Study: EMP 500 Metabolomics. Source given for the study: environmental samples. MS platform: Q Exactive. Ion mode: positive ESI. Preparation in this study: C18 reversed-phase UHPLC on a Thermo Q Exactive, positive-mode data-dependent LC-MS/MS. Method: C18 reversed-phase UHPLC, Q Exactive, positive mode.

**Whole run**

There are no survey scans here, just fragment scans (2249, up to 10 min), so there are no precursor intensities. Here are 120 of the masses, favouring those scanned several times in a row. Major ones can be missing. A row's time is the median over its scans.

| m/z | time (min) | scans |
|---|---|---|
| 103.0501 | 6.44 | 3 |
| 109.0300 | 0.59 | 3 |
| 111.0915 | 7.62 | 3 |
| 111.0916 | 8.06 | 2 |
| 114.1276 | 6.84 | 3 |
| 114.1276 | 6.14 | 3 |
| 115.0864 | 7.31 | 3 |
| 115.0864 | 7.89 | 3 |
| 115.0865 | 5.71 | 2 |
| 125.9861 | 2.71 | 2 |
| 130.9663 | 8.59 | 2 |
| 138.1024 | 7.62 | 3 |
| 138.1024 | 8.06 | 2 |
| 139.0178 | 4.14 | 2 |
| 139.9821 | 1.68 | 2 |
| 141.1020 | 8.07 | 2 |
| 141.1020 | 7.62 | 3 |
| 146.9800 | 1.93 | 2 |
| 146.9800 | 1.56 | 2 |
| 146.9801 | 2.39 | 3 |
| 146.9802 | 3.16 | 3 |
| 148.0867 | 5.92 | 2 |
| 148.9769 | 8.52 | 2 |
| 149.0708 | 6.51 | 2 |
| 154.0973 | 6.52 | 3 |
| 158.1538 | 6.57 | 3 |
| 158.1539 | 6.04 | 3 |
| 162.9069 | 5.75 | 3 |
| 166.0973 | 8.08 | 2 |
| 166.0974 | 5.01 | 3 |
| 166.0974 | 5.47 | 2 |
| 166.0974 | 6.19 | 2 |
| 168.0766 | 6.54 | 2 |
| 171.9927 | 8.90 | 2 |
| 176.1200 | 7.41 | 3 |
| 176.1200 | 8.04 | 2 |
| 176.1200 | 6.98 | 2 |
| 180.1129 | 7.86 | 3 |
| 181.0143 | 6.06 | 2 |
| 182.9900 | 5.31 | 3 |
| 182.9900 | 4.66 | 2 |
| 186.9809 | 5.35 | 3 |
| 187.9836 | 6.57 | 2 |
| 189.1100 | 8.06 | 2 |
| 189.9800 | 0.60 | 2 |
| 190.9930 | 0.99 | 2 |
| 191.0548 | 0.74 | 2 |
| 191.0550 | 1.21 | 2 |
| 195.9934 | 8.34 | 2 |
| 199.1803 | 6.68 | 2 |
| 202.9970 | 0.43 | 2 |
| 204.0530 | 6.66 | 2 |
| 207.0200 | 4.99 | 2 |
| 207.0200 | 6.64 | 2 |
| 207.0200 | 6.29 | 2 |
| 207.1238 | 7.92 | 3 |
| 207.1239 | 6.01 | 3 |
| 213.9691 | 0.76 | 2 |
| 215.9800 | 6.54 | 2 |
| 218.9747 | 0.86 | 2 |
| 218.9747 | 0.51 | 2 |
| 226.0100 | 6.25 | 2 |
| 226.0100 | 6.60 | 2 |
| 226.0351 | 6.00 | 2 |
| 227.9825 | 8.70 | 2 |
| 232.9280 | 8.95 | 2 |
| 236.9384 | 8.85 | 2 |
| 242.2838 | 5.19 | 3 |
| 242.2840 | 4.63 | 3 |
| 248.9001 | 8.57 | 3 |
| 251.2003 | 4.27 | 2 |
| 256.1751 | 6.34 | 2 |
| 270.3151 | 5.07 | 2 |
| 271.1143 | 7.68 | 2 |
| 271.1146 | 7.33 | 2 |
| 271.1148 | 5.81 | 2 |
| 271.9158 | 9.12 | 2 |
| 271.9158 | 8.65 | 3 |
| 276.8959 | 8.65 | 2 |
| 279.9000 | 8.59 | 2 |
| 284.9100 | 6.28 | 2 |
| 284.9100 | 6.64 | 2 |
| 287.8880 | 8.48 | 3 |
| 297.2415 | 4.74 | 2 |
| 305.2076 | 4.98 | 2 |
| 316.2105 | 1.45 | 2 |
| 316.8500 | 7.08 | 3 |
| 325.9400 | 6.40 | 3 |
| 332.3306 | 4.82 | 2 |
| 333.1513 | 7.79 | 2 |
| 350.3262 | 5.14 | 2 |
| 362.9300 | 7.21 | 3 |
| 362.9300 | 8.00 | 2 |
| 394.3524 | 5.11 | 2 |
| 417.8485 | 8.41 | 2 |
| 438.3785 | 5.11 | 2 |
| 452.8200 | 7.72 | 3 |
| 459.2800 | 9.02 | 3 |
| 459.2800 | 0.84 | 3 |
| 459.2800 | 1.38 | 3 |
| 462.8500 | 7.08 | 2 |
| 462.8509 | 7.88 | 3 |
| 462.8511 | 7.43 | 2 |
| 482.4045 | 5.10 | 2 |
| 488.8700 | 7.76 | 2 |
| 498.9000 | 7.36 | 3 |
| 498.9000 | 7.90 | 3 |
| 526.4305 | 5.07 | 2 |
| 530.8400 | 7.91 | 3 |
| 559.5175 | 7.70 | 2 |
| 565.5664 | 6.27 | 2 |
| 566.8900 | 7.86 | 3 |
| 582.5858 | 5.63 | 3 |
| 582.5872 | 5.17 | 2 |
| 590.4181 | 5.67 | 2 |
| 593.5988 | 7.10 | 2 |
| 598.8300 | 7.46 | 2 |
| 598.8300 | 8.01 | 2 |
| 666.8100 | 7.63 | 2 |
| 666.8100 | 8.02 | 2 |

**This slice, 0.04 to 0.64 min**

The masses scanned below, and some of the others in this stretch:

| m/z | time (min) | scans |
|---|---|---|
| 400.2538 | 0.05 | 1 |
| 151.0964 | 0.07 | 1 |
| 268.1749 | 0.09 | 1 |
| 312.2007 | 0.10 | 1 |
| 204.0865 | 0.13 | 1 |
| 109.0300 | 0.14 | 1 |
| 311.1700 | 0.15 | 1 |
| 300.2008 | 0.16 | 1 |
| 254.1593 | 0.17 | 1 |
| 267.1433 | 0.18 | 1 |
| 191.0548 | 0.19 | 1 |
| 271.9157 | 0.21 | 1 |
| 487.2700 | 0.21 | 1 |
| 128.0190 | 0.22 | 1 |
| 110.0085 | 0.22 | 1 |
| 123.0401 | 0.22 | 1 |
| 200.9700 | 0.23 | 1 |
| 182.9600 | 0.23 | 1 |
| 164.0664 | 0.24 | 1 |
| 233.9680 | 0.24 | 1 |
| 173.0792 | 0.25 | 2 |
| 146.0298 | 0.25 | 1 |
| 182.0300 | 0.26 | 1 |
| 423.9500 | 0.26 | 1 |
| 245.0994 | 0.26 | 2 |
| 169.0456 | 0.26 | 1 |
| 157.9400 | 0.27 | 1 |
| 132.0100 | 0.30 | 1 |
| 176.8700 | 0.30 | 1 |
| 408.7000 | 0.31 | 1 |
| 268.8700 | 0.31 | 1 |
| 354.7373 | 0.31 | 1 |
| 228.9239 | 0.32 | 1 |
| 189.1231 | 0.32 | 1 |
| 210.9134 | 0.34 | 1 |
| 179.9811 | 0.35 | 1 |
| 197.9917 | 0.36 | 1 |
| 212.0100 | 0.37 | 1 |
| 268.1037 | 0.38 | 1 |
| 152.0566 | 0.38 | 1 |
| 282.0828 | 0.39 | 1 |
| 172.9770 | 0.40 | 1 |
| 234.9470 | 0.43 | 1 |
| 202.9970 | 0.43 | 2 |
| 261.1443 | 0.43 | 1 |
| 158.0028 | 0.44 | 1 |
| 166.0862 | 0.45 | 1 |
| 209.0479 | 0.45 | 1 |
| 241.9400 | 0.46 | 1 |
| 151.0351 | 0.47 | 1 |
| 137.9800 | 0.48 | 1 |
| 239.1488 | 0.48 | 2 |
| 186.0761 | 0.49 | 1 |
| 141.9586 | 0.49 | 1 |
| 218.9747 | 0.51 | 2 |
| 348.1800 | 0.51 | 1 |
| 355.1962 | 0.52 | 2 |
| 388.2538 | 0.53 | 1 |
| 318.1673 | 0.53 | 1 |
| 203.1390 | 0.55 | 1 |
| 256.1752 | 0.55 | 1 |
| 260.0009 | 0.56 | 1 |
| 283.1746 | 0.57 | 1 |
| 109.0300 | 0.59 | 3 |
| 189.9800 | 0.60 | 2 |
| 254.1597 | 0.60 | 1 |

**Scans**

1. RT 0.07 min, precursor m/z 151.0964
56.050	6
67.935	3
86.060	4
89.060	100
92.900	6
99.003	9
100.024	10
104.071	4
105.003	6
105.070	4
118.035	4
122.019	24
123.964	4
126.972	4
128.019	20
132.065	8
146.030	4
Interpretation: Likely formula C6H14O4 ([M+H]+, ion C6H15O4+). Confidence 0.96. Class: Organooxygen compounds.
Assigned peaks: m/z 89.060 C4H9O2+ (C2H6O2 lost)
Possible structures for C6H14O4 [M+H]+ (probability): 0.56 Triethylene glycol, OCCOCCOCCO; 0.44 something else

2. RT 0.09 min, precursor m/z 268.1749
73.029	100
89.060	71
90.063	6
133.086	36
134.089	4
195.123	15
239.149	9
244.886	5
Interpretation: Likely formula C11H22O6 ([M+NH4]+, ion C11H26NO6+). Confidence 0.99.
Assigned peaks: m/z 73.029 C3H5O2+; m/z 89.060 C4H9O2+ (C7H17NO4 lost); m/z 133.086 C6H13O3+ (C5H13NO3 lost); m/z 195.123 C8H19O5+ (C3H7NO lost); m/z 239.149 C10H23O6+ (CH3N lost)
Possible structures for C11H22O6 [M+NH4]+ (probability): 0.10 CCOCCOCCOCCOCCOC=O (in silico); 0.09 3-[2-[2-[2-(2-hydroxyethoxy)ethoxy]ethoxy]ethoxy]propanal, O=CCCOCCOCCOCCOCCO; 0.04 2-[2-[2-[2-(oxiran-2-ylmethoxy)ethoxy]ethoxy]ethoxy]ethanol, OCCOCCOCCOCCOCC1CO1; 0.77 something else

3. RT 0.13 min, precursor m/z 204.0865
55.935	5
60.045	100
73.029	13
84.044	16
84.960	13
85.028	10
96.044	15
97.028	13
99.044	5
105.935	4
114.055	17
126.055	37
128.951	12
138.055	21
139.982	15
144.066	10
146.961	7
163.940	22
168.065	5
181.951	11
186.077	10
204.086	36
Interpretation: Composition C8H14NO5+; not identified further. Confidence 0.96.
Assigned peaks: m/z 60.045 C2H6NO+ (C6H8O4 lost); m/z 73.029 C3H5O2+ (C5H9NO3 lost); m/z 84.044 C4H6NO+ (C4H8O4 lost); m/z 85.028 C4H5O2+ (C4H9NO3 lost); m/z 96.044 C5H6NO+ (C3H8O4 lost); m/z 97.028 C5H5O2+ (C3H9NO3 lost); m/z 99.044 C5H7O2+ (C3H7NO3 lost); m/z 114.055 C5H8NO2+ (C3H6O3 lost); m/z 126.055 C6H8NO2+ (C2H6O3 lost); m/z 138.055 C7H8NO2+; m/z 144.066 C6H10NO3+ (C2H4O2 lost); m/z 168.065 C8H10NO3+ (2 H2O lost); m/z 186.077 C8H12NO4+ (H2O lost); m/z 204.086 C8H14NO5+ precursor

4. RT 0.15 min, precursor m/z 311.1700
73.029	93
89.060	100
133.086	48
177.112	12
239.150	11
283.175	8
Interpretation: Likely formula C13H26O8 ([M+H]+, ion C13H27O8+). Confidence 0.98. Class: Carboxylic acids and derivatives.
Assigned peaks: m/z 73.029 C3H5O2+; m/z 89.060 C4H9O2+; m/z 133.086 C6H13O3+ (C7H14O5 lost); m/z 177.112 C8H17O4+ (C5H10O4 lost); m/z 239.150 C10H23O6+ (C3H4O2 lost); m/z 283.175 C12H27O7+ (CO lost)
Possible structures for C13H26O8 [M+H]+ (probability): 0.58 O=COCCOCCOCCOCCOCCOCCO; 0.03 O=C(O)CCOCCOCCOCCOCCOCCO; 0.39 something else

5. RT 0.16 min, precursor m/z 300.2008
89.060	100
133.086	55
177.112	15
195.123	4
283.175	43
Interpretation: Best structure, with high confidence: Hexaethylene glycol, OCCOCCOCCOCCOCCOCCO (C12H26O7, [M+NH4]+). Confidence 0.94. Class: Organooxygen compounds.
Assigned peaks: m/z 89.060 C4H9O2+ from *CCOCCO; m/z 133.086 C6H13O3+ from *CCOCCOCCO; m/z 283.175 C12H27O7+ (NH3 lost)
Possible structures for C12H26O7 [M+NH4]+ (probability): 0.94 Hexaethylene glycol, OCCOCCOCCOCCOCCOCCO; 0.06 something else

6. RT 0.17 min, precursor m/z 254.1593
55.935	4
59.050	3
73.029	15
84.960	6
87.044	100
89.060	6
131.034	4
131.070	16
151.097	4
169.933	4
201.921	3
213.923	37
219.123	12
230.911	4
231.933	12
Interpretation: Likely formula C10H20O6 ([M+NH4]+, ion C10H24NO6+). Confidence 0.98.
Assigned peaks: m/z 73.029 C3H5O2+; m/z 87.044 C4H7O2+; m/z 89.060 C4H9O2+ (C6H15NO4 lost); m/z 131.070 C6H11O3+; m/z 219.123 C10H19O5+ (H2O + NH3 lost)
Possible structures for C10H20O6 [M+NH4]+ (probability): 0.15 O=CCOCCOCCOCCOCCO; 0.03 2-[2-[2-(2-hydroxyethoxy)ethoxy]ethoxy]ethyl acetate, CC(=O)OCCOCCOCCOCCO (in silico); 0.82 something else

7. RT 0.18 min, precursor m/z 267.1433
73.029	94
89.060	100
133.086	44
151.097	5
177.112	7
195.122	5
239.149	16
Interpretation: Likely formula C11H22O7 ([M+H]+, ion C11H23O7+). Confidence 0.99. Class: Carboxylic acids and derivatives.
Assigned peaks: m/z 73.029 C3H5O2+ (C8H18O5 lost); m/z 89.060 C4H9O2+ (C7H14O5 lost); m/z 133.086 C6H13O3+ (C5H10O4 lost); m/z 151.097 C6H15O4+ (C5H8O3 lost); m/z 177.112 C8H17O4+ (C3H6O3 lost); m/z 195.122 C8H19O5+ (C3H4O2 lost); m/z 239.149 C10H23O6+ (CO lost)
Possible structures for C11H22O7 [M+H]+ (probability): 0.22 O=COCCOCCOCCOCCOCCO (in silico); 0.78 something else

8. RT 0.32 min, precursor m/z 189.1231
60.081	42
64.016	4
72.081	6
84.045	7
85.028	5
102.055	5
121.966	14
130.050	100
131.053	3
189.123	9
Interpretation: Composition C8H17N2O3+; not identified further. Confidence 1.00.
Assigned peaks: m/z 60.081 C3H10N+ (C5H7NO3 lost); m/z 72.081 C4H10N+ (C4H7NO3 lost); m/z 84.045 C4H6NO+ (C4H11NO2 lost); m/z 85.028 C4H5O2+ (C4H12N2O lost); m/z 102.055 C4H8NO2+ (C4H9NO lost); m/z 130.050 C5H8NO3+ (C3H9N lost); m/z 189.123 C8H17N2O3+ precursor

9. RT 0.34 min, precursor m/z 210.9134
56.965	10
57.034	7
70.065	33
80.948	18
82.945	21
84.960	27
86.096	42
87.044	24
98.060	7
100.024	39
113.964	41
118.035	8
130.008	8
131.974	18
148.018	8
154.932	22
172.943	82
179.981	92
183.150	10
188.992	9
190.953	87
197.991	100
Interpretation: Likely inorganic or metal-containing ion. This scan alone may not settle the call. Confidence 0.78.

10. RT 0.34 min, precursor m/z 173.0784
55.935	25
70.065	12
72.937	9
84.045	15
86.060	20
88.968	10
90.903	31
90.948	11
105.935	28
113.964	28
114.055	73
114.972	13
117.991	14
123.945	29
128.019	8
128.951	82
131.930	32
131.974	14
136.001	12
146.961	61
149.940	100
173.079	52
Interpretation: Likely inorganic or metal-containing ion. Confidence 0.80.

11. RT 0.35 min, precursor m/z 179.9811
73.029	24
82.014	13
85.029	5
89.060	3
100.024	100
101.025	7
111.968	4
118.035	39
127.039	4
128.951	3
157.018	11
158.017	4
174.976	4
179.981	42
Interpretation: Mass differences fit SO3 to 100.024. No confident formula. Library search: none.

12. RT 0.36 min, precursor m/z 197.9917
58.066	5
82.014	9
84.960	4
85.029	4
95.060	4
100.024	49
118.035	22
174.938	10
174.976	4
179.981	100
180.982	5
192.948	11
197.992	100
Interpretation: Mass differences fit H2O to 179.981, SO3 to 118.035. No confident formula. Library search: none.

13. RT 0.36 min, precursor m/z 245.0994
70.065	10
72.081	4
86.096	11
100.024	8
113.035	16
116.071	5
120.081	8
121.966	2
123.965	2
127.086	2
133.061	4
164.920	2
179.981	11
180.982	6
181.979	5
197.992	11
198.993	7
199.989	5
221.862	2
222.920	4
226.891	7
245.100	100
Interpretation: By mass alone: 120.081 C8H10N+, 116.071 C5H10NO2+, 113.035 C4H5N2O2+, 86.096 C5H12N+, 72.081 C4H10N+, 70.065 C4H8N+. Often a marker: 120.081 (phenylalanine immonium), 86.096 (leucine or isoleucine immonium), 70.065 (proline immonium); isomers are possible. No confident formula. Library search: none.

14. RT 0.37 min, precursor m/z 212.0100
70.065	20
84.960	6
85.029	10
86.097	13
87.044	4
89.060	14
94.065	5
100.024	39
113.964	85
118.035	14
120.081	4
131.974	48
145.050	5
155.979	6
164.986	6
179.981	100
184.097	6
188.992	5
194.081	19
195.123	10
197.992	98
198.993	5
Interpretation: By mass alone: 85.029 C4H5O2+. No confident formula. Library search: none.

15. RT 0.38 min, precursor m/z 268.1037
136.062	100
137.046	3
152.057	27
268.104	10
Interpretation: [M+H]+ of C10H13N5O4; probably Adenosine, Nc1ncnc2c1ncn2C1OC(CO)C(O)C1O or a near isomer. Confidence 0.83.
Assigned peaks: m/z 136.062 C5H6N5+ (C5H8O4 lost); m/z 152.057 C5H6N5O+ (C5H8O3 lost); m/z 268.104 C10H14N5O4+ precursor
Possible structures for C10H13N5O4 [M+H]+ (probability): 0.41 Adenosine, Nc1ncnc2c1ncn2C1OC(CO)C(O)C1O; 0.59 something else

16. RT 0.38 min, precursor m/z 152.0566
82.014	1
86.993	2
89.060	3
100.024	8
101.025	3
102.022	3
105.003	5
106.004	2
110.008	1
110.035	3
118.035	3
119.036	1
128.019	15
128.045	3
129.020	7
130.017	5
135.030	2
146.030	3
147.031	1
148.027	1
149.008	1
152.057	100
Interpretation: Composition C5H6N5O+; not identified further.

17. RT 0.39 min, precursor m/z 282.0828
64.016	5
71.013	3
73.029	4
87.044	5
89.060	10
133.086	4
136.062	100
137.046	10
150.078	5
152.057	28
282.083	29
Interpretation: Likely formula C10H11N5O5 ([M+H]+, ion C10H12N5O5+). Confidence 0.93.
Assigned peaks: m/z 87.044 C4H7O2+ (C6H5N5O3 lost); m/z 89.060 C4H9O2+ (C6H3N5O3 lost); m/z 136.062 C5H6N5+ (C5H6O5 lost); m/z 137.046 C5H5N4O+ (C5H7NO4 lost); m/z 150.078 C6H8N5+ (C4H4O5 lost); m/z 152.057 C5H6N5O+ (C5H6O4 lost); m/z 282.083 C10H12N5O5+ precursor

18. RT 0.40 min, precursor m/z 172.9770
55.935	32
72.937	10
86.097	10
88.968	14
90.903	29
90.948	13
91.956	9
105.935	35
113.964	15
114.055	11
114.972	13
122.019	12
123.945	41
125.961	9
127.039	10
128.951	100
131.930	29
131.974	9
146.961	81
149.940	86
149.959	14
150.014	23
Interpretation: Likely inorganic or metal-containing ion. Confidence 0.80.

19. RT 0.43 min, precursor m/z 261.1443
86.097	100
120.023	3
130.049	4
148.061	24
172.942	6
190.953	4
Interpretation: C11H20N2O5, [M+H]+: Leu-Glu or an isomer (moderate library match). CC(C)CC(N)C(=O)NC(CCC(=O)O)C(=O)O The isomer Isoleucylglutamate (CCC(C)C(N)C(=O)NC(CCC(=O)O)C(=O)O) fits about as well. (Organic acids and derivatives / Carboxylic acids and derivatives).
Assigned peaks: m/z 86.097 C5H12N+ (C6H9NO5 lost); m/z 130.049 C5H8NO3+ (C6H13NO2 lost); m/z 148.061 C5H10NO4+ (C6H11NO lost)

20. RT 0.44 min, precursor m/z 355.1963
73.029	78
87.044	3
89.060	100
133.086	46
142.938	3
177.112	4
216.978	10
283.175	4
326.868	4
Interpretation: Likely formula C15H30O9 ([M+H]+, ion C15H31O9+). Confidence 0.98. Class: Carboxylic acids and derivatives.
Assigned peaks: m/z 73.029 C3H5O2+; m/z 89.060 C4H9O2+; m/z 133.086 C6H13O3+; m/z 177.112 C8H17O4+ (C7H14O5 lost)
Possible structures for C15H30O9 [M+H]+ (probability): 0.22 O=COCCOCCOCCOCCOCCOCCOCCO (in silico); 0.78 something else

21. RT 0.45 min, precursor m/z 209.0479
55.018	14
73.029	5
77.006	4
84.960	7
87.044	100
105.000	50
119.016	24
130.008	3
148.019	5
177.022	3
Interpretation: Likely formula C7H12O5S ([M+H]+, ion C7H13O5S+). Confidence 0.98.
Assigned peaks: m/z 55.018 C3H3O+ (C4H10O4S lost); m/z 73.029 C3H5O2+ (C4H8O3S lost); m/z 77.006 C2H5OS+ (C5H8O4 lost); m/z 87.044 C4H7O2+ (C3H6O3S lost); m/z 105.000 C3H5O2S+ (C4H8O3 lost); m/z 119.016 C4H7O2S+ (C3H6O3 lost)
Possible structures for C7H12O5S [M+H]+ (probability): 0.20 COC(=O)CCS(=O)CCC(=O)O (in silico); 0.80 something else

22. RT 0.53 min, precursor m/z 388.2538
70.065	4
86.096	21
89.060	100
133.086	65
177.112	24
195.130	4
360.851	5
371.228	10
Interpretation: Composition C16H38NO9+; not identified further. Confidence 0.99. Class: Organooxygen compounds.
Assigned peaks: m/z 89.060 C4H9O2+; m/z 133.086 C6H13O3+; m/z 177.112 C8H17O4+; m/z 371.228 C16H35O9+ (NH3 lost)

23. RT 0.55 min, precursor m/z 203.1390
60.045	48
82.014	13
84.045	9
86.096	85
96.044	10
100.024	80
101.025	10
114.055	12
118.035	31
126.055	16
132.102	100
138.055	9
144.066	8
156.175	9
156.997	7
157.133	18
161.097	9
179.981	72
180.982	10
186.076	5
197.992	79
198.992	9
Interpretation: Likely formula C9H18N2O3 ([M+H]+, ion C9H19N2O3+). Confidence 0.97. Class: Carboxylic acids and derivatives.
Assigned peaks: m/z 60.045 C2H6NO+ (C7H13NO2 lost); m/z 84.045 C4H6NO+ (C5H13NO2 lost); m/z 86.096 C5H12N+ (C4H7NO3 lost); m/z 96.044 C5H6NO+; m/z 114.055 C5H8NO2+ (C4H11NO lost); m/z 126.055 C6H8NO2+; m/z 132.102 C6H14NO2+ (C3H5NO lost); m/z 144.066 C6H10NO3+ (C3H9N lost); m/z 157.133 C8H17N2O+ (CH2O2 lost)

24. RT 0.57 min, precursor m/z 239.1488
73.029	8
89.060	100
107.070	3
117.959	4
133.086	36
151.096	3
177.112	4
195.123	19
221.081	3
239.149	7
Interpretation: Composition C10H23O6+; not identified further. Confidence 1.00. Class: Organooxygen compounds. Possibly formed in the source.
Assigned peaks: m/z 73.029 C3H5O2+; m/z 89.060 C4H9O2+ (C6H14O4 lost); m/z 133.086 C6H13O3+ (C4H10O3 lost); m/z 195.123 C8H19O5+ (C2H4O lost); m/z 239.149 C10H23O6+ precursor

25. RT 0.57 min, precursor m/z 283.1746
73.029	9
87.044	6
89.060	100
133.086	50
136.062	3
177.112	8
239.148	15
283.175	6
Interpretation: Putatively Hexaethylene glycol (C12H26O7, [M+H]+): OCCOCCOCCOCCOCCOCCO. Belongs to Organooxygen compounds.
Assigned peaks: m/z 87.044 C4H7O2+; m/z 89.060 C4H9O2+ from *CCOCCO; m/z 133.086 C6H13O3+ from *CCOCCOCCO; m/z 177.112 C8H17O4+ from *CCOCCOCCOCCO; m/z 239.148 C10H23O6+ (C2H4O lost); m/z 283.175 C12H27O7+ precursor

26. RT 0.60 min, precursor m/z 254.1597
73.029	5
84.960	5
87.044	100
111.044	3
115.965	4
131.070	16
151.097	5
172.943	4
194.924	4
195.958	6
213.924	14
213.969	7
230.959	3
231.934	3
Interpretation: Likely formula C10H20O6 ([M+NH4]+, ion C10H24NO6+). Confidence 0.96.
Assigned peaks: m/z 73.029 C3H5O2+; m/z 87.044 C4H7O2+; m/z 131.070 C6H11O3+; m/z 151.097 C6H15O4+ (C4H9NO2 lost)
Possible structures for C10H20O6 [M+NH4]+ (probability): 0.15 O=CCOCCOCCOCCOCCO; 0.03 2-[2-[2-(2-hydroxyethoxy)ethoxy]ethoxy]ethyl acetate, CC(=O)OCCOCCOCCOCCO (in silico); 0.82 something else

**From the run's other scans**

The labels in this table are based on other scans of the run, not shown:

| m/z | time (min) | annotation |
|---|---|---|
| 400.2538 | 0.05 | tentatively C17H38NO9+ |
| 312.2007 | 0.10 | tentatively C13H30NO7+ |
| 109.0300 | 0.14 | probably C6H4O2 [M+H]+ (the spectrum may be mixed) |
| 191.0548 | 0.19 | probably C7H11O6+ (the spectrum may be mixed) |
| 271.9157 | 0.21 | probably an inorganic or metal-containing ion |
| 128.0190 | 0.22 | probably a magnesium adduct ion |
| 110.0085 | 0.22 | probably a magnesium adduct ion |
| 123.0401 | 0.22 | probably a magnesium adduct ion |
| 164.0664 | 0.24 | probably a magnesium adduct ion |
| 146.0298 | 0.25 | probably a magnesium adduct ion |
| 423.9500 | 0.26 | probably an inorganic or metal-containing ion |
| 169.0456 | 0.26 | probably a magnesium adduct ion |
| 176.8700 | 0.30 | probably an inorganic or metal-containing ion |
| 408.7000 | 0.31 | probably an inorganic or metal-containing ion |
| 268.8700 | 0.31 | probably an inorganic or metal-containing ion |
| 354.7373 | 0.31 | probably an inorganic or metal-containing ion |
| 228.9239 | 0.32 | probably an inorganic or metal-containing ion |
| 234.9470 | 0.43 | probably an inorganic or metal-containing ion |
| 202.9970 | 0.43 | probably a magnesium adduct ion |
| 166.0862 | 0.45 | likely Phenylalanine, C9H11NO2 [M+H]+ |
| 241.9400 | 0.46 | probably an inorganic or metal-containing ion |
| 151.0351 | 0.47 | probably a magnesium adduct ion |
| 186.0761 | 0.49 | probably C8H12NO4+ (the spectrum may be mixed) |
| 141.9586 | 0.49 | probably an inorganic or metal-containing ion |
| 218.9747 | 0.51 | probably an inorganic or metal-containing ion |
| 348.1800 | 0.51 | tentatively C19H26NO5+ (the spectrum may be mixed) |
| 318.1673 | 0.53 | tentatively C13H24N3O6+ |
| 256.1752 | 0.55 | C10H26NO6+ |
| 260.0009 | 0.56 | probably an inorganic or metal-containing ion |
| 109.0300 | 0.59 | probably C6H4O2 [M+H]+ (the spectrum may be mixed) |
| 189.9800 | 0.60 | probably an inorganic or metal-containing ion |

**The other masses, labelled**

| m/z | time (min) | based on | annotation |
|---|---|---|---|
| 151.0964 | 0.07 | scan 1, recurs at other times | probably C6H14O4 [M+H]+ (perhaps background, or a peak's tail) |
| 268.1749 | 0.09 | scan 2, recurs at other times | probably C11H22O6 [M+NH4]+ (perhaps background, or a peak's tail) |
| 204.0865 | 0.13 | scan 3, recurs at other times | C8H14NO5+ (perhaps background, or a peak's tail) |
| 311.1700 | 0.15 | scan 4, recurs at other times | probably C13H26O8 [M+H]+ (perhaps background, or a peak's tail) |
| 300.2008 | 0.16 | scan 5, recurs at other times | Hexaethylene glycol, C12H26O7 [M+NH4]+, usually a lab contaminant (perhaps background, or a peak's tail) |
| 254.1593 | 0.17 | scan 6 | probably C10H20O6 [M+NH4]+ |
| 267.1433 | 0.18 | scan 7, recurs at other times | probably C11H22O7 [M+H]+ (perhaps background, or a peak's tail) |
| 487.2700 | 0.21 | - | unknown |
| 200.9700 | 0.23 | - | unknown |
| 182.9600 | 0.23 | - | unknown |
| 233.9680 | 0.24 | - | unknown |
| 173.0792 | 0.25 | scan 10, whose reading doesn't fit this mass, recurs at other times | unknown (perhaps background, or a peak's tail) |
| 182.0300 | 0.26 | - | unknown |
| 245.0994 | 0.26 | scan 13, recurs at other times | unknown (perhaps background, or a peak's tail) |
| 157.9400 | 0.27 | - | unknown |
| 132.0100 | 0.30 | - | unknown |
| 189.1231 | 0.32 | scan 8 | C8H17N2O3+ |
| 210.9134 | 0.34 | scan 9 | probably an inorganic or metal-containing ion |
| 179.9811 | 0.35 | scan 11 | unknown |
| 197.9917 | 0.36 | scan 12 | unknown |
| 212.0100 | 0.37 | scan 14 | unknown |
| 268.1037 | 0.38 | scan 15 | likely Adenosine or an isomer, C10H13N5O4 [M+H]+ |
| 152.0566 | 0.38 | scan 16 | probably C5H6N5O+ |
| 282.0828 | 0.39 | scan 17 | probably C10H11N5O5 [M+H]+ |
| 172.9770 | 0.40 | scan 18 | probably an inorganic or metal-containing ion |
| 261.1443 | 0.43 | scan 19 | tentatively Leu-Glu or an isomer, C11H20N2O5 [M+H]+ |
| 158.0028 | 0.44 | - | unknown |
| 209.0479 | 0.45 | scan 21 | probably C7H12O5S [M+H]+ |
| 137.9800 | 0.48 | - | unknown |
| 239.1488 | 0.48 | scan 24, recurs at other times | C10H23O6+ (perhaps background, or a peak's tail) |
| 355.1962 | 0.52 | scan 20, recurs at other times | probably C15H30O9 [M+H]+ (perhaps background, or a peak's tail) |
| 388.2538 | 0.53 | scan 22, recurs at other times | C16H38NO9+ (perhaps background, or a peak's tail) |
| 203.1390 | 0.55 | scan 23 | probably C9H18N2O3 [M+H]+ |
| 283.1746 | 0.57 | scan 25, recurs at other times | putatively Hexaethylene glycol, C12H26O7 [M+H]+, usually a lab contaminant (perhaps background, or a peak's tail) |
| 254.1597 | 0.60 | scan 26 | probably C10H20O6 [M+NH4]+ |